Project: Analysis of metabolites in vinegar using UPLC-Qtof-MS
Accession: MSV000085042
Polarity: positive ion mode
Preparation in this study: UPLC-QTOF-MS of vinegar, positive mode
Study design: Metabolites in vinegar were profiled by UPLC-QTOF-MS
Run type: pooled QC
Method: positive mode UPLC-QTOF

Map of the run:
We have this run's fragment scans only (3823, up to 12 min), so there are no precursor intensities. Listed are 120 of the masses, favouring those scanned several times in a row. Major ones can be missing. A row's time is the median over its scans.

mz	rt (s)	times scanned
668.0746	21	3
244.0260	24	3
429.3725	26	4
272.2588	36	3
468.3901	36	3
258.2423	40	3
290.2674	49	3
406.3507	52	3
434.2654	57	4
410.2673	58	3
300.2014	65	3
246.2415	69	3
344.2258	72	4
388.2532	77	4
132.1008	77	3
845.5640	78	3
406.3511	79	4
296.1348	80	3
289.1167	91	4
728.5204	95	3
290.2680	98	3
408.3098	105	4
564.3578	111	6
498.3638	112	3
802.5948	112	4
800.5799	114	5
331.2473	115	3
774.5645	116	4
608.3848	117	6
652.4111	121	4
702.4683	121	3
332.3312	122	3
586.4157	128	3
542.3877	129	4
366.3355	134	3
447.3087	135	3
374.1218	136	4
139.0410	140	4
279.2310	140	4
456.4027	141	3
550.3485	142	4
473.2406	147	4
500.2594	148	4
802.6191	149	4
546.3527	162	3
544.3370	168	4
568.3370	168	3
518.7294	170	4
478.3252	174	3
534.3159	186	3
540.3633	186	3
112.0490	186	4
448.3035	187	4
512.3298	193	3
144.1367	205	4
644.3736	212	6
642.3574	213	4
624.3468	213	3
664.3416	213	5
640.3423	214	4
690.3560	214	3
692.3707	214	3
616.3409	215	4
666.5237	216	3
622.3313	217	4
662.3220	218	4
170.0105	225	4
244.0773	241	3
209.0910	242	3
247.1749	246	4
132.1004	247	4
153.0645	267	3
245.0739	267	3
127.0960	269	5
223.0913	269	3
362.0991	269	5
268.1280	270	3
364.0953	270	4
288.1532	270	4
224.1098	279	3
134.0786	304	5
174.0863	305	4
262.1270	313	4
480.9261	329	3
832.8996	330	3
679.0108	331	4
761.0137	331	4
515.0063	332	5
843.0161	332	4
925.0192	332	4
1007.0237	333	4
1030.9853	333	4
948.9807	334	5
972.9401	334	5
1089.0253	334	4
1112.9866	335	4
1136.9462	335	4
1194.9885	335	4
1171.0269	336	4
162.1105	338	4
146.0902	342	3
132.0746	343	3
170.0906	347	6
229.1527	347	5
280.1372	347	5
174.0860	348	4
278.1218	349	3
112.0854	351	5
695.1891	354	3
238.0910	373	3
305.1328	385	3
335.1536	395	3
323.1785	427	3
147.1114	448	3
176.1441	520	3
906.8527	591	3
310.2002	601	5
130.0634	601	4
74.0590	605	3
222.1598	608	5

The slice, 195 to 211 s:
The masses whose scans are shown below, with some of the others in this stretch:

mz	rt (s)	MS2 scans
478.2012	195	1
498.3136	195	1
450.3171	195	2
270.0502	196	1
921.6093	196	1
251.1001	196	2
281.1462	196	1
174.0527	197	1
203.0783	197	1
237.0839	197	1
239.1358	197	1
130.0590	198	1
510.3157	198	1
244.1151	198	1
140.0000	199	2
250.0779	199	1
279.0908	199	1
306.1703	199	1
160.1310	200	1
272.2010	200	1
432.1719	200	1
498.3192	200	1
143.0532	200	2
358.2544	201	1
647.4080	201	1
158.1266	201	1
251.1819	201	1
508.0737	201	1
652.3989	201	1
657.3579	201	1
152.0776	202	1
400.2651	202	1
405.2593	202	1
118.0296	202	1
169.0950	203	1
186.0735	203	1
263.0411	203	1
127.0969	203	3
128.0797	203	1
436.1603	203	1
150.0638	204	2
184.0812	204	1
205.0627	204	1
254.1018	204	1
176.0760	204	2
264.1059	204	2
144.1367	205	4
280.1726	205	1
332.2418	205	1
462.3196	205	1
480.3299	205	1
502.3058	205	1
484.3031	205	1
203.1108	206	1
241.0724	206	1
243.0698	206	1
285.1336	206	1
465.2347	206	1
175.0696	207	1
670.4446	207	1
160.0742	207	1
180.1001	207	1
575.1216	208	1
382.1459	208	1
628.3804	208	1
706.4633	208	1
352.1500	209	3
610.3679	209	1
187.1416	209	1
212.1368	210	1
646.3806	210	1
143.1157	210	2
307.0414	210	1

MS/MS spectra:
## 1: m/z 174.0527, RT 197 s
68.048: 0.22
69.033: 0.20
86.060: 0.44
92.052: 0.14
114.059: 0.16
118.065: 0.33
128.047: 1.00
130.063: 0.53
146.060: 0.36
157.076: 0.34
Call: C10H8NO2+; most likely C10H7NO2 as [M+H]+. No structure assigned.
Ranked candidates for C10H7NO2 [M+H]+: 0.24 2-quinolinecarboxylic acid, O=C(O)c1ccc2ccccc2n1; 0.06 N-Phenylmaleimide, O=C1C=CC(=O)N1c1ccccc1; 0.05 Quinoline-3-carboxylic acid, O=C(O)c1cnc2ccccc2c1; 0.65 none of these
Peak assignments: 146.060 C9H8NO+ (CO lost); 130.063 C9H8N+ (CO2 lost); 128.047 C9H6N+ (CH2O2 lost); 118.065 C8H8N+ (C2O2 lost); 69.033 C4H5O+

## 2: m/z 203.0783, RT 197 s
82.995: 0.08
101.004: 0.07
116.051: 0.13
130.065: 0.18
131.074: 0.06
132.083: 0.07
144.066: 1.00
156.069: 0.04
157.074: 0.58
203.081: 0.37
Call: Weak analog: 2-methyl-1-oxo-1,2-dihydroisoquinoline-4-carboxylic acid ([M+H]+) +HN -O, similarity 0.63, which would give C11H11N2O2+. Tentative formulas, best first: C11H11N2O2+ 0.71. If right, neutral C11H10N2O2, [M+H]+. Assuming C11H11N2O2+: peaks explained: 157.074 C10H9N2+, 130.065 C9H8N+. Neutral losses: CH2O2 to 157.074.

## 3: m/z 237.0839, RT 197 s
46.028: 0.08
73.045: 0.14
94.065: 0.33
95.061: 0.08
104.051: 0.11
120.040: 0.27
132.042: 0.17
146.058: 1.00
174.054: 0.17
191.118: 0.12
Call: [M+H]+ of C11H12N2O4; a weak lead is Formylkynurenine, NC(CC(=O)c1ccccc1NC=O)C(=O)O or something close to it.
Ranked candidates for C11H12N2O4 [M+H]+: 0.33 Formylkynurenine, NC(CC(=O)c1ccccc1NC=O)C(=O)O; 0.05 4-(2-aminophenyl)-2-formamido-4-oxobutanoic acid, Nc1ccccc1C(=O)CC(NC=O)C(=O)O; 0.62 none of these
Peak assignments: 174.054 C10H8NO2+ (CH5NO2 lost); 146.058 C9H8NO+ (C2H5NO3 lost); 132.042 C8H6NO+; 95.061 C5H7N2+; 94.065 C6H8N+; 46.028 CH4NO+

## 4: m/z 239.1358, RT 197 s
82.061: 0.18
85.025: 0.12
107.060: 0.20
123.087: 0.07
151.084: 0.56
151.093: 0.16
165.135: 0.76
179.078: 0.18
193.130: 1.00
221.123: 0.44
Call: Neutral losses: CH2O2 to 193.130, C2H2O3 to 165.135.

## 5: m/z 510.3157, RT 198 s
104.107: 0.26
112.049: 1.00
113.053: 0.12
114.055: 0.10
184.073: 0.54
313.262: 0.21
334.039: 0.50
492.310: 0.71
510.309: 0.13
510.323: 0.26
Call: Best ion formula, uncertain: C24H49NO8P+.

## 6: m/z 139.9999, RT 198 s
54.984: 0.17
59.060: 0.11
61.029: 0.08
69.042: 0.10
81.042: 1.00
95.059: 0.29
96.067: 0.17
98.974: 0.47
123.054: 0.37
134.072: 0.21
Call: By mass alone: 61.029 C2H5O2+.

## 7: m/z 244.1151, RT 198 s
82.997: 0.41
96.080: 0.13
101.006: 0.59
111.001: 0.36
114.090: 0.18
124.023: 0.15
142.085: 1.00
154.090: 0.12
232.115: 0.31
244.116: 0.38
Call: No annotation.

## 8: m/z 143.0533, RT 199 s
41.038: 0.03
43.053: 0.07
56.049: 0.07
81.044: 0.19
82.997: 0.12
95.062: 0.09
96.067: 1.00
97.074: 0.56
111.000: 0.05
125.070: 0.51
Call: By mass alone: 95.062 C5H7N2+.

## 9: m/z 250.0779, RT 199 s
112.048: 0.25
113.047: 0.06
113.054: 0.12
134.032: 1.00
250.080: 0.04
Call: C9H13N3NaO4+; most likely C9H13N3O4 as [M+Na]+. No structure assigned.
Ranked candidates for C9H13N3O4 [M+Na]+: 0.34 Deoxycytidine, N=c1ccn(C2CC(O)C(CO)O2)c(O)n1; 0.03 Nc1ccn(C2OC(CO)CC2O)c(=O)n1; 0.63 none of these
Peak assignments: 250.080 C9H13N3NaO4+ precursor; 134.032 C4H5N3NaO+

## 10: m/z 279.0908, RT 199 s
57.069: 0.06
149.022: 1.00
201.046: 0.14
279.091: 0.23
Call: The ion is C18H16OP+. Some main peaks are unassigned, so the spectrum may be mixed.

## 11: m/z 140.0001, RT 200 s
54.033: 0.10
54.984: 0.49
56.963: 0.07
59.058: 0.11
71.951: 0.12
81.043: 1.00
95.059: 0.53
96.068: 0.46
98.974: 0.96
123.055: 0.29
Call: No confident match or formula.

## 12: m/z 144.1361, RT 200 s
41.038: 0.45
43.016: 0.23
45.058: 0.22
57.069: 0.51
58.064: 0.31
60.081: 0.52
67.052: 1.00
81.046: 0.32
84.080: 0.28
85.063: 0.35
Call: C8H18NO+; most likely C8H18NO as [M]+. No structure assigned.
Ranked candidates for C8H18NO [M]+: 0.07 trimethyl(oxolan-2-ylmethyl)azanium, C[N+](C)(C)CC1CCCO1; 0.03 trimethyl(5-oxopentyl)azanium, C[N+](C)(C)CCCCC=O; 0.90 none of these
Peak assignments: 85.063 C5H9O+ (C3H9N lost); 84.080 C5H10N+ (C3H8O lost); 67.052 C5H7+; 60.081 C3H10N+ (C5H8O lost); 58.064 C3H8N+ (C5H10O lost); 57.069 C4H9+ (C4H9NO lost); 43.016 C2H3O+; 41.038 C3H5+

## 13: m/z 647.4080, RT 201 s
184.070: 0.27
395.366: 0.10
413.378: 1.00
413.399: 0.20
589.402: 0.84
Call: Tentative formulas, best first: C37H59O9+ 0.11.

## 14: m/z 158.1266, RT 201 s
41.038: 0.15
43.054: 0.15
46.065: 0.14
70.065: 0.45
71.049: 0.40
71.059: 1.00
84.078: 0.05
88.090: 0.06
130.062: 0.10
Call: C7H16N3O+; most likely C7H15N3O as [M+H]+. No structure assigned.
Peak assignments: 71.059 C3H7N2+ (C4H9NO lost); 71.049 C4H7O+ (C3H9N3 lost); 70.065 C4H8N+ (C3H8N2O lost); 46.065 C2H8N+; 43.054 C3H7+; 41.038 C3H5+

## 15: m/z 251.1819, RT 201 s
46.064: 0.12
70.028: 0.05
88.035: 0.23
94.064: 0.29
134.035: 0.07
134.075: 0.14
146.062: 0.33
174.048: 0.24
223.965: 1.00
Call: By mass alone: 70.028 C3H4NO+, 46.064 C2H8N+.

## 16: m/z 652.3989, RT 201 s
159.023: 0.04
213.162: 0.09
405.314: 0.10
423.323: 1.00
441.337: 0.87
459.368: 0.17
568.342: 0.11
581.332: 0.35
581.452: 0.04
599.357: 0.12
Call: Tentative formulas, best first: C35H58NO10+ 0.11; C42H54NO5+ 0.09.

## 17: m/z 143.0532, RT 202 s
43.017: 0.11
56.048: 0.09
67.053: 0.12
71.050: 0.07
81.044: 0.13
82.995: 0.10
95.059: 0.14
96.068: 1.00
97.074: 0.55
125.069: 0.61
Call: By mass alone: 43.017 C2H3O+.

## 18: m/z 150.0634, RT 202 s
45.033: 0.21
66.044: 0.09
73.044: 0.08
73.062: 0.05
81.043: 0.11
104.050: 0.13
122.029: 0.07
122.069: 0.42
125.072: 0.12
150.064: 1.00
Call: Best ion formula, uncertain: C5H9N3NaO+. This ion alone may not settle the call.
Peak assignments: 150.064 C5H9N3NaO+ precursor; 122.069 C4H9N3Na+ (CO lost); 45.033 C2H5O+

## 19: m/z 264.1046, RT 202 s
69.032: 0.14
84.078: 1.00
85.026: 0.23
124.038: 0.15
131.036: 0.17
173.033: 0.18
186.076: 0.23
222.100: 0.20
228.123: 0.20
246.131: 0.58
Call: By mass alone: 84.078 C5H10N+. Possible markers: 84.078 (lysine or pipecolate immonium).

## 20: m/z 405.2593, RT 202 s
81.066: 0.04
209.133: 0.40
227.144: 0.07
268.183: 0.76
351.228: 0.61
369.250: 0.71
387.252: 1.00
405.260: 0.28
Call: Neutral losses: H2O to 387.252, 3 H2O to 351.228.

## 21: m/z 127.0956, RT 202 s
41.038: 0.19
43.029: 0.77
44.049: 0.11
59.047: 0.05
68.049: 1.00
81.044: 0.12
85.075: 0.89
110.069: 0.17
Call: C5H11N4+; most likely C5H10N4 as [M+H]+. No structure assigned.
Ranked candidates for C5H10N4 [M+H]+: 0.31 2-(3-cyanopropyl)guanidine, N#CCCCN=C(N)N; 0.03 CC1CC=NN1C(=N)N (in silico); 0.66 none of these
Peak assignments: 110.069 C5H8N3+ (NH3 lost); 85.075 C4H9N2+ (CH2N2 lost); 81.044 C4H5N2+ (CH6N2 lost); 68.049 C4H6N+ (CH5N3 lost); 44.049 C2H6N+ (C3H5N3 lost); 41.038 C3H5+ (C2H6N4 lost)

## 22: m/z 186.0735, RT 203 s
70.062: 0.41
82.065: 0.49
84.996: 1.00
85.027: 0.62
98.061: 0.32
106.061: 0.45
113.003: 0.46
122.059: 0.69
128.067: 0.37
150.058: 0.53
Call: Neutral losses: CH2O2 + H2O to 122.059.

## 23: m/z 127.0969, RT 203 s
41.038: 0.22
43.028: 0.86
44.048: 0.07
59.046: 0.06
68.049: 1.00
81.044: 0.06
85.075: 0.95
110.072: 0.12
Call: C5H11N4+; most likely C5H10N4 as [M+H]+. No structure assigned.
Ranked candidates for C5H10N4 [M+H]+: 0.31 2-(3-cyanopropyl)guanidine, N#CCCCN=C(N)N; 0.03 CC1CC=NN1C(=N)N (in silico); 0.66 none of these
Peak assignments: 110.072 C5H8N3+ (NH3 lost); 85.075 C4H9N2+ (CH2N2 lost); 81.044 C4H5N2+ (CH6N2 lost); 68.049 C4H6N+ (CH5N3 lost); 44.048 C2H6N+ (C3H5N3 lost); 41.038 C3H5+ (C2H6N4 lost)

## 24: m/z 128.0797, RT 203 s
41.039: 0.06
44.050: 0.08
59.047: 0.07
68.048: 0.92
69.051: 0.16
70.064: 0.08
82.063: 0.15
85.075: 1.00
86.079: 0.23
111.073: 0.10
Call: Best ion formula, uncertain: C5H10N3O+.
Peak assignments: 85.075 C4H9N2+ (HNCO lost); 70.064 C4H8N+ (CH2N2O lost); 68.048 C4H6N+ (CH4N2O lost); 44.050 C2H6N+ (C3H4N2O lost); 41.039 C3H5+ (C2H5N3O lost)

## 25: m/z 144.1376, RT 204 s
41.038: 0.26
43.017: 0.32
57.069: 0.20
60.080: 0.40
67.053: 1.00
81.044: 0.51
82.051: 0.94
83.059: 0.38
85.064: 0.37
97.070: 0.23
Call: C8H18NO+; most likely C8H17NO as [M+H]+. No structure assigned.
Peak assignments: 85.064 C5H9O+ (C3H9N lost); 67.053 C5H7+; 60.080 C3H10N+ (C5H8O lost); 57.069 C4H9+ (C4H9NO lost); 43.017 C2H3O+; 41.038 C3H5+

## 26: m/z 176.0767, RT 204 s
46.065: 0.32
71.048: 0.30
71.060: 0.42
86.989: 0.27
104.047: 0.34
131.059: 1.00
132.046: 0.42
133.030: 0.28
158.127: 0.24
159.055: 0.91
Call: By mass alone: 46.065 C2H8N+.

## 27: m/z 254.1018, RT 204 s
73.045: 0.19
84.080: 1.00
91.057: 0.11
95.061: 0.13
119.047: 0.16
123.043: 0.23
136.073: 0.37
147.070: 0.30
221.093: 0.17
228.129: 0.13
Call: By mass alone: 95.061 C5H7N2+, 84.080 C5H10N+. Possible markers: 84.080 (lysine or pipecolate immonium).

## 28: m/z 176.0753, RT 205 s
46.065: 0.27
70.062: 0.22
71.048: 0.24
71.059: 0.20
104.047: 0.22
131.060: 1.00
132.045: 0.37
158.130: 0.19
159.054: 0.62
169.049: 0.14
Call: By mass alone: 46.065 C2H8N+.

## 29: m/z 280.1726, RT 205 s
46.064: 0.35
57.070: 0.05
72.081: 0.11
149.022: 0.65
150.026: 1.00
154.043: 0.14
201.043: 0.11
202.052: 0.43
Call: By mass alone: 72.081 C4H10N+, 46.064 C2H8N+.

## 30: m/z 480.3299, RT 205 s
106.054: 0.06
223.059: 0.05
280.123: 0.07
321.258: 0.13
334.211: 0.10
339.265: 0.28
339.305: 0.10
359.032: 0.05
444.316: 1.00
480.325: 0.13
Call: The ion is C27H46NO6+. Some main peaks are unassigned, so the spectrum may be mixed.

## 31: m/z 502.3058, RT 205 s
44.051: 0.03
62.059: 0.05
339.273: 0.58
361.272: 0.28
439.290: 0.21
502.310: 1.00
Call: Best ion formula, uncertain: C27H45NNaO6+. This ion alone may not settle the call.
Peak assignments: 502.310 C27H45NNaO6+ precursor; 62.059 C2H8NO+

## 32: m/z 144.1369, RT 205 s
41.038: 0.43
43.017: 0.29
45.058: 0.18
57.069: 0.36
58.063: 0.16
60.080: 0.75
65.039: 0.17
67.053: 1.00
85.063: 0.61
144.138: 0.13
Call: C8H18NO+; most likely C8H18NO as [M]+. No structure assigned.
Ranked candidates for C8H18NO [M]+: 0.08 trimethyl(oxolan-2-ylmethyl)azanium, C[N+](C)(C)CC1CCCO1; 0.03 trimethyl(5-oxopentyl)azanium, C[N+](C)(C)CCCCC=O; 0.89 none of these
Peak assignments: 144.138 C8H18NO+ precursor; 85.063 C5H9O+ (C3H9N lost); 67.053 C5H7+; 65.039 C5H5+; 60.080 C3H10N+ (C5H8O lost); 58.063 C3H8N+ (C5H10O lost); 57.069 C4H9+ (C4H9NO lost); 43.017 C2H3O+; 41.038 C3H5+

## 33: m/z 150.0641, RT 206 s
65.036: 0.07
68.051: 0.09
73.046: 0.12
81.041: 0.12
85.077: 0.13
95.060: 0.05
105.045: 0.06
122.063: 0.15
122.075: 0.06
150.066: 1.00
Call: By mass alone: 85.077 C4H9N2+.

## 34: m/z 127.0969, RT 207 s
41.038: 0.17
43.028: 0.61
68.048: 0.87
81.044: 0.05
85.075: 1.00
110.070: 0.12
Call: C5H11N4+; most likely C5H10N4 as [M+H]+. No structure assigned.
Ranked candidates for C5H10N4 [M+H]+: 0.31 2-(3-cyanopropyl)guanidine, N#CCCCN=C(N)N; 0.03 CC1CC=NN1C(=N)N (in silico); 0.66 none of these
Peak assignments: 110.070 C5H8N3+ (NH3 lost); 85.075 C4H9N2+ (CH2N2 lost); 81.044 C4H5N2+ (CH6N2 lost); 68.048 C4H6N+ (CH5N3 lost); 41.038 C3H5+ (C2H6N4 lost)

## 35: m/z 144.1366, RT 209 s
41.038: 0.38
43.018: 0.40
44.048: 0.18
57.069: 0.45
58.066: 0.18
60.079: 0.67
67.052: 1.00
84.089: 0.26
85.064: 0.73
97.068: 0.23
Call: C8H18NO+; most likely C8H18NO as [M]+. No structure assigned.
Ranked candidates for C8H18NO [M]+: 0.08 trimethyl(oxolan-2-ylmethyl)azanium, C[N+](C)(C)CC1CCCO1; 0.03 trimethyl(5-oxopentyl)azanium, C[N+](C)(C)CCCCC=O; 0.89 none of these
Peak assignments: 85.064 C5H9O+ (C3H9N lost); 67.052 C5H7+; 60.079 C3H10N+ (C5H8O lost); 58.066 C3H8N+ (C5H10O lost); 57.069 C4H9+ (C4H9NO lost); 44.048 C2H6N+; 43.018 C2H3O+; 41.038 C3H5+

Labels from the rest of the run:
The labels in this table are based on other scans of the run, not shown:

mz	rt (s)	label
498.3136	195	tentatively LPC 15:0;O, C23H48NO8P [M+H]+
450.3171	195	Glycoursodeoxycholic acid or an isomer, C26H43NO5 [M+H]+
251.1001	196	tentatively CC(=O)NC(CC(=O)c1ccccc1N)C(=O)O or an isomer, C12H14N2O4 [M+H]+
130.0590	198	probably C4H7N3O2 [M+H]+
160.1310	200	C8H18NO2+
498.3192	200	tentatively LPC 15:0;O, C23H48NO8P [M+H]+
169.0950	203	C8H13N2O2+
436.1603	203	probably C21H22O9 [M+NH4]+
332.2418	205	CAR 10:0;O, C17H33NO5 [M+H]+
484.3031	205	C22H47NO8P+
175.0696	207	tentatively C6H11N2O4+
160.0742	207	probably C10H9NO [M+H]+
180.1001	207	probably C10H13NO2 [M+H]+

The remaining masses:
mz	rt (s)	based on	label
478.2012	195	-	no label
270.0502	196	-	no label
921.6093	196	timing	probably [2M+Na]+ of the molecule that gives 450.3171 (Glycoursodeoxycholic acid or an isomer)
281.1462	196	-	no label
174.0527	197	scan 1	probably C10H7NO2 [M+H]+
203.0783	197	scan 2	no label
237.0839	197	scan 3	tentatively Formylkynurenine or an isomer, C11H12N2O4 [M+H]+
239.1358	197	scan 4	no label
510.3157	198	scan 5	tentatively C24H49NO8P+
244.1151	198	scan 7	no label
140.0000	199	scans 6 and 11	no label
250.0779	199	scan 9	probably C9H13N3O4 [M+Na]+
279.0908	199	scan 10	probably C18H16OP+ (the spectrum may be mixed)
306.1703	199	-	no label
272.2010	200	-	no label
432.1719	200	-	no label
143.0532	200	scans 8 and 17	no label
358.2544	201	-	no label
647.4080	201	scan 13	no label
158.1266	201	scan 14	probably C7H15N3O [M+H]+
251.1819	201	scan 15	no label
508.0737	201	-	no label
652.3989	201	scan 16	no label
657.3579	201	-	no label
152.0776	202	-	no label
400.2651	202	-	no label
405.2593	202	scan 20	no label
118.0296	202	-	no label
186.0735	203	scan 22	no label
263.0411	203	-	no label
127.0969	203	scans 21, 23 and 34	probably C5H10N4 [M+H]+
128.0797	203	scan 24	tentatively C5H10N3O+
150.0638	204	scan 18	tentatively C5H9N3NaO+
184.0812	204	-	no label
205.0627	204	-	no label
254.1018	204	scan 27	no label
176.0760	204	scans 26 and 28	no label
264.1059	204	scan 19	no label
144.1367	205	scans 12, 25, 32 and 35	probably C8H18NO [M]+
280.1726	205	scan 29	no label
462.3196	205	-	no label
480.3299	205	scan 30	probably C27H46NO6+ (the spectrum may be mixed)
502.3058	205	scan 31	tentatively C27H45NNaO6+
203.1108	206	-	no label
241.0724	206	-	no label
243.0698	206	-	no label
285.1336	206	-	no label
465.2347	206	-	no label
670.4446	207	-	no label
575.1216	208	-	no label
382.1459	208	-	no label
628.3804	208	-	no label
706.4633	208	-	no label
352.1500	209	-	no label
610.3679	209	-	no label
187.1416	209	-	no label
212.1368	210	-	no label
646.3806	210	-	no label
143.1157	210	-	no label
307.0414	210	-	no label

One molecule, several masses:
- At 195 s, 2 masses probably come from one molecule, Glycoursodeoxycholic acid or an isomer (C26H43NO5): 450.3171 [M+H]+ and 921.6093 [2M+Na]+.